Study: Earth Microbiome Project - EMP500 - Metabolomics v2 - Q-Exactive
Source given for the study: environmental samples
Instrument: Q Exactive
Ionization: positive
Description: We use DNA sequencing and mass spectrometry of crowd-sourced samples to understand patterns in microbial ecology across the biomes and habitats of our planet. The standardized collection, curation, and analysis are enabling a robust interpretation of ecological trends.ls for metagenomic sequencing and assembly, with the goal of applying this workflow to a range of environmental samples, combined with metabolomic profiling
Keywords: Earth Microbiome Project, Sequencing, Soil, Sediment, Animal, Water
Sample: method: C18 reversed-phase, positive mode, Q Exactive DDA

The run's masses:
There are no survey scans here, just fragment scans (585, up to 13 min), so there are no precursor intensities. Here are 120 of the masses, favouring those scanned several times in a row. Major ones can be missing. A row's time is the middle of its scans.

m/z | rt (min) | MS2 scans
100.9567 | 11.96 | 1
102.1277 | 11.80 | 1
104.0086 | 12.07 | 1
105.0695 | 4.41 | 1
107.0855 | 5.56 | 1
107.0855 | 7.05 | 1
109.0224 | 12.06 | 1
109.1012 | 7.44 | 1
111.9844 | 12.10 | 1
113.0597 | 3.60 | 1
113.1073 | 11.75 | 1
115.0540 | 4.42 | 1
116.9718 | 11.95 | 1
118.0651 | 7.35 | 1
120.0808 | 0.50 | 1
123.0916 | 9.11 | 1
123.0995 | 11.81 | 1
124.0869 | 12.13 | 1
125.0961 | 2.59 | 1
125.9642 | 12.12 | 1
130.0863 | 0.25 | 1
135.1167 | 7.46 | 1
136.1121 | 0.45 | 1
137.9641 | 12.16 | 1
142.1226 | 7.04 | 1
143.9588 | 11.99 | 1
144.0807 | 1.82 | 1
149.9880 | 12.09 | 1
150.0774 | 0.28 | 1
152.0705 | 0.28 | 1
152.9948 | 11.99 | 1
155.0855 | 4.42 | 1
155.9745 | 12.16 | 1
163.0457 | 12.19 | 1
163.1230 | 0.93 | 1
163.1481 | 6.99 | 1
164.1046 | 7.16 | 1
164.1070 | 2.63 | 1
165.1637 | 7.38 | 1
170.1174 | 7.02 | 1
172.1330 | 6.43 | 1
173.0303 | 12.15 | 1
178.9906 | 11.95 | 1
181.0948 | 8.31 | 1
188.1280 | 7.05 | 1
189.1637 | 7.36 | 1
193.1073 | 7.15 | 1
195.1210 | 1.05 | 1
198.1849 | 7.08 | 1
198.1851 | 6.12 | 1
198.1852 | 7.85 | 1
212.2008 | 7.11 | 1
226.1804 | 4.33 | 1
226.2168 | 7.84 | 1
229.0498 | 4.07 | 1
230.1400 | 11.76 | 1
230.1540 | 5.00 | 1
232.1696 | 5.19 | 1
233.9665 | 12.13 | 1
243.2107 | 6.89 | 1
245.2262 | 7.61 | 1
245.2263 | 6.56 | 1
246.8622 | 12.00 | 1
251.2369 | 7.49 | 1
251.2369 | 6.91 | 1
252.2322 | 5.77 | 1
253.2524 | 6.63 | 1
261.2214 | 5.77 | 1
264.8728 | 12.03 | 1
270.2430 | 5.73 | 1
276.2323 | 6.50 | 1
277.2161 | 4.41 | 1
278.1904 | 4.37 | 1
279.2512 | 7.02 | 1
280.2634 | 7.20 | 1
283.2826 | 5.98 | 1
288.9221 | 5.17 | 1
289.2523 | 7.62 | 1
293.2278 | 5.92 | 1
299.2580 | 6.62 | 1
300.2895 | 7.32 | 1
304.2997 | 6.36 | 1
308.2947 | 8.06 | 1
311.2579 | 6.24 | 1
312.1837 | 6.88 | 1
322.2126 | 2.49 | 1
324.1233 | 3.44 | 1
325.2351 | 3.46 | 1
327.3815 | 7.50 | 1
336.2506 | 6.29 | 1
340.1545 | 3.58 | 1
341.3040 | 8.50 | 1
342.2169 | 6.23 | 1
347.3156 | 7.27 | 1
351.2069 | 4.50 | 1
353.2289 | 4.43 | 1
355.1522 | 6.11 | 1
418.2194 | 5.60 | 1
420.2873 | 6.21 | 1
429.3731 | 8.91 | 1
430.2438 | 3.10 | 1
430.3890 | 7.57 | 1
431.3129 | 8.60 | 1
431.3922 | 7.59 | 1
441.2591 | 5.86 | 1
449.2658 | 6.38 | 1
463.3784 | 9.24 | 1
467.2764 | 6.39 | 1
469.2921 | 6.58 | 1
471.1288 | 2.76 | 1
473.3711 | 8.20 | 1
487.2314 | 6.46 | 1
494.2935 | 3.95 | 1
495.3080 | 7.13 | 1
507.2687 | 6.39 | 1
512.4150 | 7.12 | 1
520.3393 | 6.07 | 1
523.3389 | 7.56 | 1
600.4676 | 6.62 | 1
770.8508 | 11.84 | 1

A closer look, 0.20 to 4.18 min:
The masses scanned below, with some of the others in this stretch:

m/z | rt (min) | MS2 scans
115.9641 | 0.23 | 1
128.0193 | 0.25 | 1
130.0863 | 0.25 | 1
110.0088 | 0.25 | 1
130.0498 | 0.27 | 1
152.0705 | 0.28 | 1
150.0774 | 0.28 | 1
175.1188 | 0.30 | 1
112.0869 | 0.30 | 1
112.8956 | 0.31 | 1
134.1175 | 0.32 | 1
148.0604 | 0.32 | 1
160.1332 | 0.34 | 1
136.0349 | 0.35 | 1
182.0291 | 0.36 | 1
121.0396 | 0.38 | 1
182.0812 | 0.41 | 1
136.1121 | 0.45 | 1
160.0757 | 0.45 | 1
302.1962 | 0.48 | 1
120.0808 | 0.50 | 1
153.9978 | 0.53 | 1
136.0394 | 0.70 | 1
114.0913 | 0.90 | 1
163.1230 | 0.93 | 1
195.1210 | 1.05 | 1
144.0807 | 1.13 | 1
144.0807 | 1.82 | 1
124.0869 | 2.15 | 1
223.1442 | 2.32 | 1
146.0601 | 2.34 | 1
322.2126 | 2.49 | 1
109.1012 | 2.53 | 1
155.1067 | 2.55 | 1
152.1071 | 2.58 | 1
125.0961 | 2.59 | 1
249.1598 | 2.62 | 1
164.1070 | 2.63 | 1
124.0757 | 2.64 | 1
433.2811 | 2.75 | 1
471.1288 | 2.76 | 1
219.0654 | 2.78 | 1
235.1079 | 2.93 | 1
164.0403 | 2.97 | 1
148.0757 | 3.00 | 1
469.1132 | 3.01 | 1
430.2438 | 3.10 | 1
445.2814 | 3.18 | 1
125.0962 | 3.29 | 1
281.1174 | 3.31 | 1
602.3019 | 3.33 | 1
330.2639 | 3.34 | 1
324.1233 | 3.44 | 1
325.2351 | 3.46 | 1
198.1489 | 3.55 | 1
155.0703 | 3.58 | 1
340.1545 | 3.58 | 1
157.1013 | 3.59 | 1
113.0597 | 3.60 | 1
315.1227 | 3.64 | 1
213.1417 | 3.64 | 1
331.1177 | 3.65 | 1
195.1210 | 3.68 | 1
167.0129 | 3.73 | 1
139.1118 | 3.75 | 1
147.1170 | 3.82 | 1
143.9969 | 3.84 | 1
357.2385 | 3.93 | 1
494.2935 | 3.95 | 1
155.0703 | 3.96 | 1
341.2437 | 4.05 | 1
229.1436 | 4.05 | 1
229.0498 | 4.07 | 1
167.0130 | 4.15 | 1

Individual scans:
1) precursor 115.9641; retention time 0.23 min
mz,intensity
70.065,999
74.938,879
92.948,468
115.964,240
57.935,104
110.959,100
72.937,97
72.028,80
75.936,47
Probably not a sample metabolite as such: nickel adduct ion, NiC2H4NO+.

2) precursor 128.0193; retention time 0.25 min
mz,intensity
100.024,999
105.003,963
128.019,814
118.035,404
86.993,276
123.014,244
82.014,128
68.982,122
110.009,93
Probably not a sample metabolite as such: magnesium adduct ion, MgC3H6NO3+.

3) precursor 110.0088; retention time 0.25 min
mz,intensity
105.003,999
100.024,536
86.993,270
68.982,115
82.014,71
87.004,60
Probably not a sample metabolite as such: magnesium adduct ion, MgC3H4NO2+.

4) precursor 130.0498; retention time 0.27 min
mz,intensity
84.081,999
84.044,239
The ion is C5H8NO3+. Much of the strong signal is not assigned to this ion.

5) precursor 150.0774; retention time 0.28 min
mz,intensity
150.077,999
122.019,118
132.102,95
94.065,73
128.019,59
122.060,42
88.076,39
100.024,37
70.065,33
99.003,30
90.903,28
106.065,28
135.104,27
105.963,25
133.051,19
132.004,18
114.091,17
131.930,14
The ion is C6H8N5+. This scan alone may not settle the call.

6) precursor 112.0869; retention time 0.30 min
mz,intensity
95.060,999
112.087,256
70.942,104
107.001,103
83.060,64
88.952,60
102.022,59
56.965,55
[M+H]+ of C5H9N3, probably Histamine, NCCc1c[nH]cn1. Class: Organonitrogen compounds.
Possible structures for C5H9N3 [M+H]+ (probability):
0.85 Histamine, NCCc1c[nH]cn1
0.15 not listed
Peak formulas, by exact mass:
112.087 C5H10N3+ (precursor)
95.060 C5H7N2+
83.060 C4H7N2+

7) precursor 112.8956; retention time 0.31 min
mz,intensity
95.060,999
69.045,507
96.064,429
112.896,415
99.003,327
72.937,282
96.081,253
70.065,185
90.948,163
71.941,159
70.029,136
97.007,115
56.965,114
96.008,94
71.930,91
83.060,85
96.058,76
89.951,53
Unassigned.

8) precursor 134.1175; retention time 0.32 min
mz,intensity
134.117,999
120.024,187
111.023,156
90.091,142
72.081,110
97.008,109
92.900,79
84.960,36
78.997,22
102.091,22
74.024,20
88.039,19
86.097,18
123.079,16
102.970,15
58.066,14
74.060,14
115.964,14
C6H16NO2+; most likely C6H15NO2 as [M+H]+. No structure assigned.

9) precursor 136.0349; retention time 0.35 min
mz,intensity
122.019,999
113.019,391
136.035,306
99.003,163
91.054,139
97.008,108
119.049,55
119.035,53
Low-mass fragments fit 91.054 C7H7+.

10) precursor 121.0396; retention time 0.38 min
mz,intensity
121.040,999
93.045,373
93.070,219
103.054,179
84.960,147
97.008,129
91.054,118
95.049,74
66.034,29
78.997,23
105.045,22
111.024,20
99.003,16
The ion is C6H5N2O+.

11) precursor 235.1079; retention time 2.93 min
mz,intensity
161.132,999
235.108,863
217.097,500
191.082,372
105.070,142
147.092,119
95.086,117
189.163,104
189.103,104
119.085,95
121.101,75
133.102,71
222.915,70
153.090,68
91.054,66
Best ion formula, uncertain: C12H15N2O3+.
Possible structures for C12H14N2O3 [M+H]+ (probability):
0.31 4-(2-hydroxyethyl)-6,7-dimethyl-1H-quinoxaline-2,3-dione, Cc1cc2[nH]c(=O)c(=O)n(CCO)c2cc1C
0.04 6-methyl-4-morpholin-4-yl-1H-furo[3,4-c]pyridin-3-one, Cc1cc2c(c(N3CCOCC3)n1)C(=O)OC2
0.65 not listed
Peak formulas, by exact mass:
235.108 C12H15N2O3+ (precursor)
217.097 C12H13N2O2+
191.082 C10H11N2O2+
189.103 C11H13N2O+
153.090 C9H13O2+
147.092 C9H11N2+
133.102 C10H13+
121.101 C9H13+
119.085 C9H11+
105.070 C8H9+
95.086 C7H11+
91.054 C7H7+

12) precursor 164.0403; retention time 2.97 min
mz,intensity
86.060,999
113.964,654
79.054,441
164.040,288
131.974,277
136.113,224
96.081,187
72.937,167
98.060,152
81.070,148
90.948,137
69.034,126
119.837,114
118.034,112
Neutral losses: CH2O2 to 118.034.

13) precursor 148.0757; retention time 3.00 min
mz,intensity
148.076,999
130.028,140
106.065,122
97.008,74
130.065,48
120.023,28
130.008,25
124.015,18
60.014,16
Best ion formula, uncertain: C9H10NO+.

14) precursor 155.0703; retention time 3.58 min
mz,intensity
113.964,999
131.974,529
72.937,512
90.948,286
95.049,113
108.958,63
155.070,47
The ion is C8H11O3+. Much of the strong signal is not assigned to this ion.

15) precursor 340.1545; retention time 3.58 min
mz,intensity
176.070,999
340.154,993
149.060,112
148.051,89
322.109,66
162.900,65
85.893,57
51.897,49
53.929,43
C20H22NO4+; most likely C20H21NO4 as [M+H]+. No structure assigned.
Possible structures for C20H21NO4 [M+H]+ (probability):
0.26 Canadine, COc1ccc2c(c1OC)CN1CCc3cc4c(cc3C1C2)OCO4
0.74 not listed
Peak formulas, by exact mass:
340.154 C20H22NO4+ (precursor)
176.070 C10H10NO2+
149.060 C9H9O2+

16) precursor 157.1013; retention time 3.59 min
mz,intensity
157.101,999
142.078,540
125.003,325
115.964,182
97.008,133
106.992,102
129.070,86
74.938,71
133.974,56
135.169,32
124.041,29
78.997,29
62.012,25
The ion is C12H13+. This scan alone may not settle the call.

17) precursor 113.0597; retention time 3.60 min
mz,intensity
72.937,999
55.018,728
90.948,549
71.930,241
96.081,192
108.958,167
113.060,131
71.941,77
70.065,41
The ion is C6H9O2+. This scan alone may not settle the call. Much of the strong signal is not assigned to this ion.

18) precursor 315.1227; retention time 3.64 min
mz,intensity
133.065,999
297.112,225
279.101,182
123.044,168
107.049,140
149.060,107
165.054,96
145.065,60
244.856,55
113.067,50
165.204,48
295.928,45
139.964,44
C18H19O5+; most likely C18H18O5 as [M+H]+. No structure assigned. Class: Furanoid lignans.
Possible structures for C18H18O5 [M+H]+ (probability):
0.26 5-Hydroxyenterolactone, O=C1OCC(Cc2cccc(O)c2)C1Cc1cc(O)cc(O)c1
0.10 4'-Hydroxyenterolactone, O=C1OCC(Cc2ccc(O)c(O)c2)C1Cc1cccc(O)c1
0.08 4-Hydroxyenterolactone, O=C1OCC(Cc2cccc(O)c2)C1Cc1ccc(O)c(O)c1
0.04 6'-Hydroxyenterolactone, O=C1OCC(Cc2cc(O)ccc2O)C1Cc1cccc(O)c1
0.04 6-Hydroxyenterolactone, O=C1OCC(Cc2cccc(O)c2)C1Cc1cc(O)ccc1O
0.48 not listed
Peak formulas, by exact mass:
297.112 C18H17O4+
279.101 C18H15O3+
165.054 C9H9O3+
149.060 C9H9O2+
145.065 C10H9O+
133.065 C9H9O+
123.044 C7H7O2+
107.049 C7H7O+

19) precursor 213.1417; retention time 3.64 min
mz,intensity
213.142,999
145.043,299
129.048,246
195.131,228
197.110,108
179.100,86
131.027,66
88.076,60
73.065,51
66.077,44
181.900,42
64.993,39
Neutral losses: H2O to 195.131.

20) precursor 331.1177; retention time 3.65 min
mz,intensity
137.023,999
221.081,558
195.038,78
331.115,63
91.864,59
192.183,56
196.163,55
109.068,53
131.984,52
Best ion formula, uncertain: C18H19O6+.
Possible structures for C18H18O6 [M+H]+ (probability):
0.20 COc1cc(C=CC(=O)c2ccc(O)cc2O)cc(OC)c1OC
0.05 COc1cc(OC)c(OC)cc1C=CC(=O)c1cc(O)ccc1O
0.75 not listed
Peak formulas, by exact mass:
331.115 C18H19O6+ (precursor)
221.081 C12H13O4+
137.023 C7H5O3+

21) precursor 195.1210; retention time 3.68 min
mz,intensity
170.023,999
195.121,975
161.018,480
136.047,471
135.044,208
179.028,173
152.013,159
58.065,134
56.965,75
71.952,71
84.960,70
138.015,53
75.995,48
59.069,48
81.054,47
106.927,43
Neutral losses: C3H9N to 136.047. Low-mass fragments fit 58.065 C3H8N+.

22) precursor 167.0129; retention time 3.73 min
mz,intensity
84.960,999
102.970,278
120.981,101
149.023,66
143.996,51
Likely inorganic or metal-containing ion.

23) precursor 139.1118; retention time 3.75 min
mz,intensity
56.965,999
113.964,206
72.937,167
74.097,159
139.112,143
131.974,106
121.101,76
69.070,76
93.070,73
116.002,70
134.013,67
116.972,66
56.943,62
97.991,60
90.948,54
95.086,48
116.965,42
The ion is C9H15O+. This scan alone may not settle the call. Much of the strong signal is not assigned to this ion.

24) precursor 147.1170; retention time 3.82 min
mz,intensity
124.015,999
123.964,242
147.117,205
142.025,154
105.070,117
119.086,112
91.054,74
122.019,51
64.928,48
The ion is C11H15+. This scan alone may not settle the call. Much of the strong signal is not assigned to this ion.

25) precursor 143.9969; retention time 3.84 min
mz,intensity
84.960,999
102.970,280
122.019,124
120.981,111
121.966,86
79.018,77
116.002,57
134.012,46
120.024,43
Likely inorganic or metal-containing ion.

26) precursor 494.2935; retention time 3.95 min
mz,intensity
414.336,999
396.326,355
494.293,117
Best ion formula, uncertain: C27H44NO5S+.
Peak formulas, by exact mass:
494.293 C27H44NO5S+ (precursor)
414.336 C27H44NO2+
396.326 C27H42NO+

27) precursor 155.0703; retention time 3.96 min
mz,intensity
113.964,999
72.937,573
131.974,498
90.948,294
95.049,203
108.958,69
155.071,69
The ion is C8H11O3+. Much of the strong signal is not assigned to this ion.

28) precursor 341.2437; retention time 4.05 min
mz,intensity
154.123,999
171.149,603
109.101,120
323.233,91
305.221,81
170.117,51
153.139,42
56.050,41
C18H33N2O4+; most likely C18H32N2O4 as [M+H]+. No structure assigned.
Peak formulas, by exact mass:
323.233 C18H31N2O3+
171.149 C9H19N2O+
170.117 C9H16NO2+
154.123 C9H16NO+
153.139 C9H17N2+
109.101 C8H13+
56.050 C3H6N+

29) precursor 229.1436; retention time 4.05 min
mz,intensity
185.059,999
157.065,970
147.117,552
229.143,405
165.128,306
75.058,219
Best ion formula, uncertain: C12H21O4+. This scan alone may not settle the call.

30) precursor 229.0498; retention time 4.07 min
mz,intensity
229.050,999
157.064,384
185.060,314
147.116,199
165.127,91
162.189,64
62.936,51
C13H9O4+; most likely C13H8O4 as [M+H]+. No structure assigned.
Possible structures for C13H8O4 [M+H]+ (probability):
0.34 Urolithin, O=c1oc2cc(O)ccc2c2ccc(O)cc12
0.66 not listed
Peak formulas, by exact mass:
229.050 C13H9O4+ (precursor)
185.060 C12H9O2+
157.064 C11H9O+

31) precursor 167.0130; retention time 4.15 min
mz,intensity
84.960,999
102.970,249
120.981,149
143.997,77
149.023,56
Likely inorganic or metal-containing ion.

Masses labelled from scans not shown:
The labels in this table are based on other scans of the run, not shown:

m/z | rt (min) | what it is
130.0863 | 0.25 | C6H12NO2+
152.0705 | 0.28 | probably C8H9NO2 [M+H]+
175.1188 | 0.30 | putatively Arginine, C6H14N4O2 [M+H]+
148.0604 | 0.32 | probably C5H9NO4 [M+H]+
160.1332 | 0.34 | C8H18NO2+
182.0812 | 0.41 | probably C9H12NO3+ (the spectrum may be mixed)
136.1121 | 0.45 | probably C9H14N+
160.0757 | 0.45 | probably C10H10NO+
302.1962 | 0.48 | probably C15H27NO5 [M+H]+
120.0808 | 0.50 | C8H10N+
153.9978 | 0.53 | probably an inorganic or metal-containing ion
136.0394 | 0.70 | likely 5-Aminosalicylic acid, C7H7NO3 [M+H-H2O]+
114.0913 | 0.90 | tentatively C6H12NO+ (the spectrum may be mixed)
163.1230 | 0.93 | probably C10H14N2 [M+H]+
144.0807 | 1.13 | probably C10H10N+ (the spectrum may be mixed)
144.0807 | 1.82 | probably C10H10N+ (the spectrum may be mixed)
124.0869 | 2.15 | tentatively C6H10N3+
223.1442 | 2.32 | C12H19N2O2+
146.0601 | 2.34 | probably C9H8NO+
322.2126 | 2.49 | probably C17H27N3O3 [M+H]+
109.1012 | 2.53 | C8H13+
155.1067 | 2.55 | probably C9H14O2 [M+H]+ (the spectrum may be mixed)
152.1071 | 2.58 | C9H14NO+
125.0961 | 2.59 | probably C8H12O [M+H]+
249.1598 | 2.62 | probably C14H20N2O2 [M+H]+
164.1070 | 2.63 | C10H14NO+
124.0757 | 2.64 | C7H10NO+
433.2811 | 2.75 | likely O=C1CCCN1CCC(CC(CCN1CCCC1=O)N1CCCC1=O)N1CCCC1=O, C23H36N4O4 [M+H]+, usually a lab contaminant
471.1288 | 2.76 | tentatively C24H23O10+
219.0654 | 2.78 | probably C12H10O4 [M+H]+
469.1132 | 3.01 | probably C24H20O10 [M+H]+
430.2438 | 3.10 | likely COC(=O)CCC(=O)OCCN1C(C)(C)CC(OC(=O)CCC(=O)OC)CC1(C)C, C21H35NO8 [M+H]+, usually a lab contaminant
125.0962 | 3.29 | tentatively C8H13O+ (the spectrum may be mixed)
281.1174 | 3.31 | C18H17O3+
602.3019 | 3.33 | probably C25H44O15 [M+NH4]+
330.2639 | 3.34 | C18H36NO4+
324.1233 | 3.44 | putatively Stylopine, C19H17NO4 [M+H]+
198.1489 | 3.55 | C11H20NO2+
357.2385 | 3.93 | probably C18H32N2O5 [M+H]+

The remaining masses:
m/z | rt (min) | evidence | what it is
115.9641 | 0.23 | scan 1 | probably a nickel adduct ion
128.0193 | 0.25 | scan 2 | probably a magnesium adduct ion
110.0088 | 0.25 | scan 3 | probably a magnesium adduct ion
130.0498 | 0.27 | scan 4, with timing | probably [M+H-H2O]+ of the molecule that gives 148.0604 (C5H9NO4)
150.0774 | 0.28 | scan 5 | probably C6H8N5+
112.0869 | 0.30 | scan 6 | likely Histamine, C5H9N3 [M+H]+
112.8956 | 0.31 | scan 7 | unassigned
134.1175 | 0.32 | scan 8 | probably C6H15NO2 [M+H]+
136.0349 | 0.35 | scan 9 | unassigned
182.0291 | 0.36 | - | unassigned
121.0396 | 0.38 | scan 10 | probably C6H5N2O+
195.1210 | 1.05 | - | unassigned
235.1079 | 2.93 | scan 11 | tentatively C12H15N2O3+
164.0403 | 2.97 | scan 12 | unassigned
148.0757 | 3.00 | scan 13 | tentatively C9H10NO+
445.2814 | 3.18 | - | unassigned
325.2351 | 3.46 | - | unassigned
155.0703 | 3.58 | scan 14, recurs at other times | probably C8H11O3+ (the spectrum may be mixed) (perhaps background, or a peak's tail)
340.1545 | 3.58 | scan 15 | probably C20H21NO4 [M+H]+
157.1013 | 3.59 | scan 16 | probably C12H13+
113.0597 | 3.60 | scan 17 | probably C6H9O2+ (the spectrum may be mixed)
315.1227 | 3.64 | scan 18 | probably C18H18O5 [M+H]+
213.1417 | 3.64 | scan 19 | unassigned
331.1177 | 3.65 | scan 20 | tentatively C18H19O6+
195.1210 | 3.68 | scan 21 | unassigned
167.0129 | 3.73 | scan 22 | probably an inorganic or metal-containing ion
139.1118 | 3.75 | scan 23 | probably C9H15O+ (the spectrum may be mixed)
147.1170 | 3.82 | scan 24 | probably C11H15+ (the spectrum may be mixed)
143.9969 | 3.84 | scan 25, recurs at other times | probably an inorganic or metal-containing ion (perhaps background, or a peak's tail)
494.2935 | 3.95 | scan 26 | tentatively C27H44NO5S+
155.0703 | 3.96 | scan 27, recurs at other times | probably C8H11O3+ (the spectrum may be mixed) (perhaps background, or a peak's tail)
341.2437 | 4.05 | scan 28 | probably C18H32N2O4 [M+H]+
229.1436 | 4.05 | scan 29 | tentatively C12H21O4+
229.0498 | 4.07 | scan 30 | probably C13H8O4 [M+H]+
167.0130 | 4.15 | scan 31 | probably an inorganic or metal-containing ion

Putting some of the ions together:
- At 0.32 min, 2 masses probably come from one molecule, C5H9NO4: 148.0604 [M+H]+ and 130.0498 [M+H-H2O]+.